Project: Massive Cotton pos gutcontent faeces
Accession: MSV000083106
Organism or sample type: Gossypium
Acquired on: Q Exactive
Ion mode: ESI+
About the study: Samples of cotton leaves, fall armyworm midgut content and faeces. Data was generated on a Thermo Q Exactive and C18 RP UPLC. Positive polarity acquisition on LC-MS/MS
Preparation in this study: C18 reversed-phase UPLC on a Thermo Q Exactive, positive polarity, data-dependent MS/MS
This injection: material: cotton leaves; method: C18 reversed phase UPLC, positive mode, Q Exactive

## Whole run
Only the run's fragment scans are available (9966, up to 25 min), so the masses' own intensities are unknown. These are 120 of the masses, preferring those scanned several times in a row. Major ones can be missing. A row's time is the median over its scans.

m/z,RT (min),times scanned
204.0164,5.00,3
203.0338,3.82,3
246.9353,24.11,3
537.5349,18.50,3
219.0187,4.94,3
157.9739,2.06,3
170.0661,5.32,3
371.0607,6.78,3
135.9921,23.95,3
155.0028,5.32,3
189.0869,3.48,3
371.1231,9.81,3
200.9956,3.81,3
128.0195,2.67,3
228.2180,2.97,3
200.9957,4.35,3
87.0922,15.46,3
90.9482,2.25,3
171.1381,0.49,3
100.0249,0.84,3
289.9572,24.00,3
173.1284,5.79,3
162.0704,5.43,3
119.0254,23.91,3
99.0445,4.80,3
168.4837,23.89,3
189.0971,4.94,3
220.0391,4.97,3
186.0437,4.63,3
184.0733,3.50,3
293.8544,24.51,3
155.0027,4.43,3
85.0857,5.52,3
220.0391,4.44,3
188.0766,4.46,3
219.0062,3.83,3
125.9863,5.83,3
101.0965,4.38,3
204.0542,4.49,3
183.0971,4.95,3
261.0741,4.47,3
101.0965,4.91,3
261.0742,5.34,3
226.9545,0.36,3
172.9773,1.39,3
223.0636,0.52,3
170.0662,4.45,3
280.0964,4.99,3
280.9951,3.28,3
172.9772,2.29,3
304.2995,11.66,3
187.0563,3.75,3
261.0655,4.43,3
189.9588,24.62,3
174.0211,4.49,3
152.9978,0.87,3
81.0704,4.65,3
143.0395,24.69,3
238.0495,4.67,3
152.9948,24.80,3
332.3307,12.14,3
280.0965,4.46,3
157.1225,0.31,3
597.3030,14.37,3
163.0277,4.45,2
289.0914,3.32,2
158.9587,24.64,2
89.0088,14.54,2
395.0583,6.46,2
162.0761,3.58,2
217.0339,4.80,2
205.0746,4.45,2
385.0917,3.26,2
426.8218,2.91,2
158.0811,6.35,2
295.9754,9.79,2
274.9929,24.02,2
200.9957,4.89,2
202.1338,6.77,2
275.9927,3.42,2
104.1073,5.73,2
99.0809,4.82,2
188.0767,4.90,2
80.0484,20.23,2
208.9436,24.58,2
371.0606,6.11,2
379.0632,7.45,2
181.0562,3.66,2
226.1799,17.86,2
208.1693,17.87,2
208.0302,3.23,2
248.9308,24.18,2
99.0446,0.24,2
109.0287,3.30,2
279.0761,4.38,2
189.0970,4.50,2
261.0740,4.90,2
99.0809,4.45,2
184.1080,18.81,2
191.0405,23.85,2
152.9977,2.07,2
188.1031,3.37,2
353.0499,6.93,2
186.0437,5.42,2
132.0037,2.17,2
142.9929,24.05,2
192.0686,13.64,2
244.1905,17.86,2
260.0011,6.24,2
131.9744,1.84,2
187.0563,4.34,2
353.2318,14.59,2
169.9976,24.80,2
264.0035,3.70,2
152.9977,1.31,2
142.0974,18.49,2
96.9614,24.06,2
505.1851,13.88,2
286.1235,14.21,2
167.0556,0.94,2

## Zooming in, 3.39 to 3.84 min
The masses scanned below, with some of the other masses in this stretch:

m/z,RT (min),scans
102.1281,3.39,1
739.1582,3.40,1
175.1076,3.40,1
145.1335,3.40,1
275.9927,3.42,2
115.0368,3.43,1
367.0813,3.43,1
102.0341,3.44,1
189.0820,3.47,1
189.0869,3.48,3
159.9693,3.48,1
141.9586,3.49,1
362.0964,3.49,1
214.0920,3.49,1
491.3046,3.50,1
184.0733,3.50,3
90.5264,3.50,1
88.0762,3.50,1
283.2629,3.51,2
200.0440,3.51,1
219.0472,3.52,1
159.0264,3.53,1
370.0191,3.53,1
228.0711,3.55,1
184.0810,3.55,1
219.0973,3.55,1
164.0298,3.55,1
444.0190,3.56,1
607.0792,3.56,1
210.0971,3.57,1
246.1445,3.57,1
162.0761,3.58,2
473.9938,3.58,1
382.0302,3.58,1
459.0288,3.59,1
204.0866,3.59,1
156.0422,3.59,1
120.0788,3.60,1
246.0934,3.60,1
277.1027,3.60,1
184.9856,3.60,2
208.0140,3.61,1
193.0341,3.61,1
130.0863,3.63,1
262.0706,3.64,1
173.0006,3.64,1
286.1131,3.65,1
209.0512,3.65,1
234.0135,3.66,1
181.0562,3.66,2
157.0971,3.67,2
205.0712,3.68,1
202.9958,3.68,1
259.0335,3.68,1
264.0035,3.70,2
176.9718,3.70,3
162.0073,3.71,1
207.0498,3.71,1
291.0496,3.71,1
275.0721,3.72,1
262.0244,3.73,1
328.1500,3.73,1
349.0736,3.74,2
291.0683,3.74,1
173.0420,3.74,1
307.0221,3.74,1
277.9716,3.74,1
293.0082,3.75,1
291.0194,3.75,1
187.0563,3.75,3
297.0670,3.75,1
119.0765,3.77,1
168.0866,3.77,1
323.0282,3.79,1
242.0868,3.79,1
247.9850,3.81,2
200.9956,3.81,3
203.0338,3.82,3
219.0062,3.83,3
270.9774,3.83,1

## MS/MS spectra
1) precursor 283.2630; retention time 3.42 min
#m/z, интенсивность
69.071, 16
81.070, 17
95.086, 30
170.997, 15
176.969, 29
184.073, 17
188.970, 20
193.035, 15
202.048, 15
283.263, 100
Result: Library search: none. No formula scored well. Fragments with one fitting formula: 95.086 C7H11+, 81.070 C6H9+, 69.071 C5H9+.

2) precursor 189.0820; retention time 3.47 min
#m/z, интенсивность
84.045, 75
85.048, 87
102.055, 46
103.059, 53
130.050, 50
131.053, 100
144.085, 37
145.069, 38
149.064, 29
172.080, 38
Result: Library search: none. No formula scored well. Fragments with one fitting formula: 84.045 C4H6NO+. Often a marker: 84.045 (glutamate or glutamine fragment); isomers are possible.

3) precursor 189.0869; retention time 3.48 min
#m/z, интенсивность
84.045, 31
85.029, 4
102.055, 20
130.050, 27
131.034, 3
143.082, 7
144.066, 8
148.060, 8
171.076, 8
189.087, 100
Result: Ion C7H13N2O4+, likely [M+H]+ of C7H12N2O4; structure open. Confidence 0.97. Likely class: Carboxylic acids and derivatives.
Peaks: 189.087 C7H13N2O4+ precursor; 171.076 C7H11N2O3+; 148.060 C5H10NO4+; 144.066 C6H10NO3+; 143.082 C6H11N2O2+; 131.034 C5H7O4+; 130.050 C5H8NO3+; 102.055 C4H8NO2+; 85.029 C4H5O2+; 84.045 C4H6NO+
Ranked candidates for C7H12N2O4 [M+H]+: 2-(1-aminoethylideneamino)pentanedioic acid, CC(N)=NC(CCC(=O)O)C(=O)O 0.44; 2-(ethyldiazenyl)pentanedioic acid, CCN=NC(CCC(=O)O)C(=O)O 0.06; 2-(methyliminomethylamino)pentanedioic acid, CN=CNC(CCC(=O)O)C(=O)O 0.05; none of these 0.45

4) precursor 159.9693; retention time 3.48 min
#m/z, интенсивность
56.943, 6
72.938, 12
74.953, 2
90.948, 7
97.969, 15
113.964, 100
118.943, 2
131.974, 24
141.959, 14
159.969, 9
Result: Likely inorganic or metal-containing ion. Confidence 0.80.

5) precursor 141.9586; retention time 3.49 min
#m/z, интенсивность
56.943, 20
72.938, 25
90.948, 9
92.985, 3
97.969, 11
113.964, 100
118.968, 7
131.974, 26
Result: Likely inorganic or metal-containing ion. Confidence 0.80.

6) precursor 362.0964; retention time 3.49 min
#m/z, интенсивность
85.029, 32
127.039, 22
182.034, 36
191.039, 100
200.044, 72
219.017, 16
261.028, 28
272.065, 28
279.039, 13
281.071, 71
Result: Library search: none. No formula scored well. Precursor loses C6H10O5 to 200.044, C6H12O6 to 182.034. Fragments with one fitting formula: 127.039 C6H7O3+, 85.029 C4H5O2+.

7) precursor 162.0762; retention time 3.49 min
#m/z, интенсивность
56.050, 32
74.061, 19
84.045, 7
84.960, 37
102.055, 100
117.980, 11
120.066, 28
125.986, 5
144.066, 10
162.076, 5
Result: Ion C6H12NO4+, likely [M+H]+ of C6H11NO4; structure open. Confidence 0.99. Likely class: Carboxylic acids and derivatives.
Peaks: 162.076 C6H12NO4+ precursor; 144.066 C6H10NO3+; 120.066 C4H10NO3+; 102.055 C4H8NO2+; 84.045 C4H6NO+; 74.061 C3H8NO+; 56.050 C3H6N+
Ranked candidates for C6H11NO4 [M+H]+: N-acetyl-threonine, CC(=O)NC(C(=O)O)C(C)O 0.15; O-acetyl-threonine, CC(=O)OC(C)C(N)C(=O)O 0.05; none of these 0.80

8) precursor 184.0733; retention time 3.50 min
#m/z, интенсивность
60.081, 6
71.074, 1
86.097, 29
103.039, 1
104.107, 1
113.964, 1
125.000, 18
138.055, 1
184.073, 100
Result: The ion is C5H15NO4P+. Confidence 1.00.
Peaks: 184.073 C5H15NO4P+ precursor; 125.000 C2H6O4P+; 86.097 C5H12N+; 60.081 C3H10N+

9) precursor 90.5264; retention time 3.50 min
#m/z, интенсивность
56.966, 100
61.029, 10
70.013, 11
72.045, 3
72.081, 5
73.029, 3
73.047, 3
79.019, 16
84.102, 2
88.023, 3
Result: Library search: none. No formula scored well.

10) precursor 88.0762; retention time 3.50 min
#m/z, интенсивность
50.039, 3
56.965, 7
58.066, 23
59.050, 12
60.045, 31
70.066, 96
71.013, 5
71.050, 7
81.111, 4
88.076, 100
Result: Ion C4H10NO+, likely [M+H]+ of C4H9NO; structure open. Confidence 0.89.
Peaks: 88.076 C4H10NO+ precursor; 71.050 C4H7O+; 70.066 C4H8N+; 60.045 C2H6NO+; 59.050 C3H7O+; 58.066 C3H8N+
Ranked candidates for C4H9NO [M+H]+: N-ethylacetamide, CCNC(C)=O 0.43; 3-methylazetidin-2-ol, CC1CNC1O 0.06; 1-methylazetidin-2-ol, CN1CCC1O 0.06; 2-methylazetidin-2-ol, CC1(O)CCN1 0.04; none of these 0.41

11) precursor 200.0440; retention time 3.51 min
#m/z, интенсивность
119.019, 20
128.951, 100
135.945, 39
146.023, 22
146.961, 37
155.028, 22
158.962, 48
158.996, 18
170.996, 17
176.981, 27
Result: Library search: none. No formula scored well.

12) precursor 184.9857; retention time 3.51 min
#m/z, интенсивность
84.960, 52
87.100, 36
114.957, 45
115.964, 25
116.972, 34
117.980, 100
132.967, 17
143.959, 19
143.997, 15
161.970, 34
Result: Likely inorganic or metal-containing ion. This scan alone may not settle the call. Confidence 0.78.

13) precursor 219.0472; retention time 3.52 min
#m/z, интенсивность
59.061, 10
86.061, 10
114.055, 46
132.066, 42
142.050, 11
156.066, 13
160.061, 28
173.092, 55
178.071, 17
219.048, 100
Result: Ion formula probably C6H12NaO7+. This ion alone may not settle the call.

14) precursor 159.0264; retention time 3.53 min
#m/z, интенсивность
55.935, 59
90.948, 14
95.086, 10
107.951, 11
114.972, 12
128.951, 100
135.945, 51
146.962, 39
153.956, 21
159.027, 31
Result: Likely inorganic or metal-containing ion. Confidence 0.80.

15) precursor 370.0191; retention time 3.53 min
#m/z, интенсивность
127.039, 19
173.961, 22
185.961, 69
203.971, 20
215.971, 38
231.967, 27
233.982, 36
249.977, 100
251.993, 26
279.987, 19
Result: Likely inorganic or metal-containing ion. Confidence 0.80.

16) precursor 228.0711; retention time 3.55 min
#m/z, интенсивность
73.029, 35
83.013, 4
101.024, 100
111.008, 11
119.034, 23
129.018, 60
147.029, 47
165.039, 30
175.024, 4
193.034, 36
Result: Ion C6H14NO8+, likely [M+NH4]+ of C6H10O8; structure open. Confidence 0.98.
Peaks: 193.034 C6H9O7+; 165.039 C5H9O6+; 147.029 C5H7O5+; 129.018 C5H5O4+; 119.034 C4H7O4+; 111.008 C5H3O3+; 101.024 C4H5O3+; 83.013 C4H3O2+; 73.029 C3H5O2+
Ranked candidates for C6H10O8 [M+NH4]+: 5-formyloxy-2,3,4,5-tetrahydroxypentanoic acid, O=COC(O)C(O)C(O)C(O)C(=O)O 0.39; Mucic acid, O=C(O)C(O)C(O)C(O)C(O)C(=O)O 0.08; 3,4,5,5,6-pentahydroxyoxane-2-carboxylic acid, O=C(O)C1OC(O)C(O)(O)C(O)C1O 0.06; 3,3,4,5,6-pentahydroxyoxane-2-carboxylic acid, O=C(O)C1OC(O)C(O)C(O)C1(O)O 0.03; none of these 0.44

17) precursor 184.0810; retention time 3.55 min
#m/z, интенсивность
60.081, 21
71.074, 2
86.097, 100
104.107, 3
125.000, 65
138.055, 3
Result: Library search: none. No formula scored well. Fragments with one fitting formula: 86.097 C5H12N+, 60.081 C3H10N+.

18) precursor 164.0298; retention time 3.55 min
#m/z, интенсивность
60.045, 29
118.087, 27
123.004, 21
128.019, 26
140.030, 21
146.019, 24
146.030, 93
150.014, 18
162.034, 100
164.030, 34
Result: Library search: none. No formula scored well. Precursor loses H2O to 146.019.

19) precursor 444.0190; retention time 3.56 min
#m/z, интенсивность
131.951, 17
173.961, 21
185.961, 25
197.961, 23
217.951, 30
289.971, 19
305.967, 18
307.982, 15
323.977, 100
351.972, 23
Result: Likely inorganic or metal-containing ion. Confidence 0.80.

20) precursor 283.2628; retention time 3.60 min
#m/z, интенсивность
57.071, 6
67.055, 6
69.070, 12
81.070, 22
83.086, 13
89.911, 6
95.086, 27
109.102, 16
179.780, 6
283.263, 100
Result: The ion is C18H35O2+. Confidence 0.98.
Peaks: 283.263 C18H35O2+ precursor; 109.102 C8H13+; 95.086 C7H11+; 83.086 C6H11+; 81.070 C6H9+; 69.070 C5H9+; 67.055 C5H7+; 57.071 C4H9+

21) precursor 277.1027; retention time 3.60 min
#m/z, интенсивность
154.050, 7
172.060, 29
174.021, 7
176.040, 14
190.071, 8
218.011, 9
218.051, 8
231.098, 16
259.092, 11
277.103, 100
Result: Ion formula probably C10H17N2O7+. Confidence 0.76.
Peaks: 277.103 C10H17N2O7+ precursor; 259.092 C10H15N2O6+; 231.098 C9H15N2O5+; 190.071 C7H12NO5+; 172.060 C7H10NO4+; 154.050 C7H8NO3+

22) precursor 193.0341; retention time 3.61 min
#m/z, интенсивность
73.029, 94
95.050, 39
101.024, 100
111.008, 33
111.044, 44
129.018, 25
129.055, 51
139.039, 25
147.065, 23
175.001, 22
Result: Ion formula probably C6H9O7+. May be an in-source fragment. Confidence 0.56.
Peaks: 129.018 C5H5O4+; 111.008 C5H3O3+; 101.024 C4H5O3+; 73.029 C3H5O2+

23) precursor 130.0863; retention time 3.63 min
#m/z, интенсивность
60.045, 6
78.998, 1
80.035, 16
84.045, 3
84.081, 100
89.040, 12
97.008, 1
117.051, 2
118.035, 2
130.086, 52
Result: Ion C6H12NO2+, likely [M+H]+ of C6H11NO2; structure open. Confidence 0.95. Likely class: Carboxylic acids and derivatives.
Peaks: 130.086 C6H12NO2+ precursor; 84.081 C5H10N+; 60.045 C2H6NO+
Ranked candidates for C6H11NO2 [M+H]+: Pipecolic acid, O=C(O)C1CCCCN1 0.08; cycloleucine, NC1(C(=O)O)CCCC1 0.07; 2-(butylideneamino)acetic acid, CCCC=NCC(=O)O 0.06; N-Methyl-L-proline, CN1CCCC1C(=O)O 0.03; none of these 0.76

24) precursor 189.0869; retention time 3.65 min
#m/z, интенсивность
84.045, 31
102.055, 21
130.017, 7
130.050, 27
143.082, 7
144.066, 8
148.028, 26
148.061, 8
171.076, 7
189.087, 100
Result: Ion C7H13N2O4+, likely [M+H]+ of C7H12N2O4; structure open. Confidence 0.92. Likely class: Carboxylic acids and derivatives.
Peaks: 189.087 C7H13N2O4+ precursor; 171.076 C7H11N2O3+; 148.061 C5H10NO4+; 144.066 C6H10NO3+; 143.082 C6H11N2O2+; 130.050 C5H8NO3+; 102.055 C4H8NO2+; 84.045 C4H6NO+
Ranked candidates for C7H12N2O4 [M+H]+: 2-(1-aminoethylideneamino)pentanedioic acid, CC(N)=NC(CCC(=O)O)C(=O)O 0.44; 2-(ethyldiazenyl)pentanedioic acid, CCN=NC(CCC(=O)O)C(=O)O 0.06; 2-(methyliminomethylamino)pentanedioic acid, CN=CNC(CCC(=O)O)C(=O)O 0.05; none of these 0.45

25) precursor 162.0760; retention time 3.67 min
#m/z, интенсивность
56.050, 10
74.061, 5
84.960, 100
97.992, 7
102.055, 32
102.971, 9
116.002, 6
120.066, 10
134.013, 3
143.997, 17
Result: Ion C6H12NO4+, likely [M+H]+ of C6H11NO4; structure open. Some main peaks are unassigned, so the spectrum may be mixed.

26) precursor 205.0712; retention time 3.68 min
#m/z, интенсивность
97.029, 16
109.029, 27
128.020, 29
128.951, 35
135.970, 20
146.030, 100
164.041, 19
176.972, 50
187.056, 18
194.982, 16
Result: Ion formula probably C8H13O6+. This scan alone may not settle the call. Some main peaks are unassigned, so the spectrum may be mixed.

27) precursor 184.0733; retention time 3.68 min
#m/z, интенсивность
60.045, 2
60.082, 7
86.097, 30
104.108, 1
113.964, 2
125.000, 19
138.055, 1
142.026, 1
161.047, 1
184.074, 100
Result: The ion is C5H15NO4P+. Confidence 1.00.
Peaks: 184.074 C5H15NO4P+ precursor; 125.000 C2H6O4P+; 86.097 C5H12N+; 60.082 C3H10N+; 60.045 C2H6NO+

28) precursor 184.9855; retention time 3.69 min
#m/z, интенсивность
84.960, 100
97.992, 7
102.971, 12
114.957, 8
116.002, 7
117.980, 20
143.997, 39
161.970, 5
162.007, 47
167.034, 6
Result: Likely inorganic or metal-containing ion. Confidence 0.80.

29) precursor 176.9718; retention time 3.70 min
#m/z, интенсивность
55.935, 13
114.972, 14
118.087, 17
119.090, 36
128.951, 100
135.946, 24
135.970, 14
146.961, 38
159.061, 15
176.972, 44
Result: Likely inorganic or metal-containing ion. Confidence 0.80.

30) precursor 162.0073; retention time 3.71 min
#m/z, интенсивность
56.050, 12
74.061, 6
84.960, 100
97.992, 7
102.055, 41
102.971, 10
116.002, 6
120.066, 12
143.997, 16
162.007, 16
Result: Probably not a sample metabolite as such: calcium adduct ion, CaC3H8NO4+. Confidence 0.59.

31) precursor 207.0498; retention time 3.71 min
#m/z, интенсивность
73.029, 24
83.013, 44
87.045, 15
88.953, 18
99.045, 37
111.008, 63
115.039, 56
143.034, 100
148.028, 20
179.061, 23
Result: Ion C7H11O7+, likely [M+H]+ of C7H10O7; structure open. Confidence 0.99.
Peaks: 143.034 C6H7O4+; 115.039 C5H7O3+; 111.008 C5H3O3+; 99.045 C5H7O2+; 87.045 C4H7O2+; 83.013 C4H3O2+; 73.029 C3H5O2+

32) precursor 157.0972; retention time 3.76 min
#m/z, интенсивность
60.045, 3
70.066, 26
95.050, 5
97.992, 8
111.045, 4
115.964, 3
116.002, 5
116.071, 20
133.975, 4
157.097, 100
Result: The ion is C7H13N2O2+. Confidence 0.94.
Peaks: 157.097 C7H13N2O2+ precursor; 116.071 C5H10NO2+; 111.045 C6H7O2+; 95.050 C6H7O+; 70.066 C4H8N+; 60.045 C2H6NO+

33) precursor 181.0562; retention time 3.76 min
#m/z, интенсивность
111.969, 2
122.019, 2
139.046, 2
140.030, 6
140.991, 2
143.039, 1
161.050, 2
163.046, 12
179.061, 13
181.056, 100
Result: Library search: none. No formula scored well. Precursor loses H2O to 163.046, HF to 161.050, C2H2O to 139.046.

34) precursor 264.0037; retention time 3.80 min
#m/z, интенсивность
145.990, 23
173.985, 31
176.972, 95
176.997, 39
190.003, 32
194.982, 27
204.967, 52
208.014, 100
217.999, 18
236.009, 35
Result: Likely inorganic or metal-containing ion. Confidence 0.80.

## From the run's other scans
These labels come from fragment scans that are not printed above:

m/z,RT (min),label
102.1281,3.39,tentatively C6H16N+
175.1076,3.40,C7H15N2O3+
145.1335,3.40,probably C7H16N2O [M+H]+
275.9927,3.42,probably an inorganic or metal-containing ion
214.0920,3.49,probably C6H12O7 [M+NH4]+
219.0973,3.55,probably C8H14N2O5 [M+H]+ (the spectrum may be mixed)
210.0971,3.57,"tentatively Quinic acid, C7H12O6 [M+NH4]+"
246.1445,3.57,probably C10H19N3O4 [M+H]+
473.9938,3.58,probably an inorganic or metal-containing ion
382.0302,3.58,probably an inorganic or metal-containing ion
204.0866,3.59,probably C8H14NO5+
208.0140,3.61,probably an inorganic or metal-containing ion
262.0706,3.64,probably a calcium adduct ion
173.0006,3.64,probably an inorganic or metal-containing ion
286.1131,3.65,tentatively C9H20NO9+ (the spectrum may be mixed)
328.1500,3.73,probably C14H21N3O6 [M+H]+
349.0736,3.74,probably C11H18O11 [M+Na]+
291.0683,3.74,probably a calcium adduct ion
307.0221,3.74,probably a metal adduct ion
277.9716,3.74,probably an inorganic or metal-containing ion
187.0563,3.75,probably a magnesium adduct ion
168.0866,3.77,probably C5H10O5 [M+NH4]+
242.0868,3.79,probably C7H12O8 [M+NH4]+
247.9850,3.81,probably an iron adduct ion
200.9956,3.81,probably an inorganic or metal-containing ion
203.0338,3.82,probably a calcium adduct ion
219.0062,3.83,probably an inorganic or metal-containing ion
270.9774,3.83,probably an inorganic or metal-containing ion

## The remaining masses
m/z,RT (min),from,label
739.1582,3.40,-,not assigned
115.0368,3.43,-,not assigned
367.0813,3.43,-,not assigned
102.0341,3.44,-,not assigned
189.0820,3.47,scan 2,not assigned
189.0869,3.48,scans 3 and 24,probably C7H12N2O4 [M+H]+
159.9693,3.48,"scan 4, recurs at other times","probably an inorganic or metal-containing ion (perhaps background, or a peak's tail)"
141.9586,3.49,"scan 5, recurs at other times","probably an inorganic or metal-containing ion (perhaps background, or a peak's tail)"
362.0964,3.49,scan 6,not assigned
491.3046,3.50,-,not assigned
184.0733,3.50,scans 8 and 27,C5H15NO4P+
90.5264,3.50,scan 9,not assigned
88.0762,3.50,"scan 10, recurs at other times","probably C4H9NO [M+H]+ (perhaps background, or a peak's tail)"
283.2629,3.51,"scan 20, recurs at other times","C18H35O2+ (perhaps background, or a peak's tail)"
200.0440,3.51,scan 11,not assigned
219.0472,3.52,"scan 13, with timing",probably [M+Na]+ of the molecule that gives 214.0920 (C6H12O7)
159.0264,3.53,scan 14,probably an inorganic or metal-containing ion
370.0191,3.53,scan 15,probably an inorganic or metal-containing ion
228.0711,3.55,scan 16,probably C6H10O8 [M+NH4]+
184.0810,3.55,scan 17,not assigned
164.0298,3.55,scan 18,not assigned
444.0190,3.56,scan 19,probably an inorganic or metal-containing ion
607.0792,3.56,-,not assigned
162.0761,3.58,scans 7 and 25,probably C6H11NO4 [M+H]+
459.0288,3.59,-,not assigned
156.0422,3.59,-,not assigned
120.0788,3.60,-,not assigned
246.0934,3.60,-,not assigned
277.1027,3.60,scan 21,tentatively C10H17N2O7+
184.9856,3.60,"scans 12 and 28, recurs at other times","probably an inorganic or metal-containing ion (perhaps background, or a peak's tail)"
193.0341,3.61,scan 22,tentatively C6H9O7+
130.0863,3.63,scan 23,probably C6H11NO2 [M+H]+
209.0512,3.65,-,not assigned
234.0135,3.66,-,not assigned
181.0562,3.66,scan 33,not assigned
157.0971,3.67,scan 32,C7H13N2O2+
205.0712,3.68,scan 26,tentatively C8H13O6+ (the spectrum may be mixed)
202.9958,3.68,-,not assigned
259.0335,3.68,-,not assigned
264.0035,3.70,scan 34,probably an inorganic or metal-containing ion
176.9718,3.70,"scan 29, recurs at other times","probably an inorganic or metal-containing ion (perhaps background, or a peak's tail)"
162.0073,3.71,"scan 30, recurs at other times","probably a calcium adduct ion (perhaps background, or a peak's tail)"
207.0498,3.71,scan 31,probably C7H10O7 [M+H]+
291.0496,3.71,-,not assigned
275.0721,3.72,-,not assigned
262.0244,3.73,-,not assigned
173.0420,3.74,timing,probably [M+Na]+ of the molecule that gives 168.0866 (C5H10O5)
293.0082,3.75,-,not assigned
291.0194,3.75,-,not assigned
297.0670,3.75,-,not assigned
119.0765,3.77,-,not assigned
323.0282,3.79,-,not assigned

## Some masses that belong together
- At 3.49 min, 2 masses probably come from one molecule, C6H12O7: 214.0920 [M+NH4]+ and 219.0472 [M+Na]+.
- At 3.77 min, 2 masses probably come from one molecule, C5H10O5: 168.0866 [M+NH4]+ and 173.0420 [M+Na]+.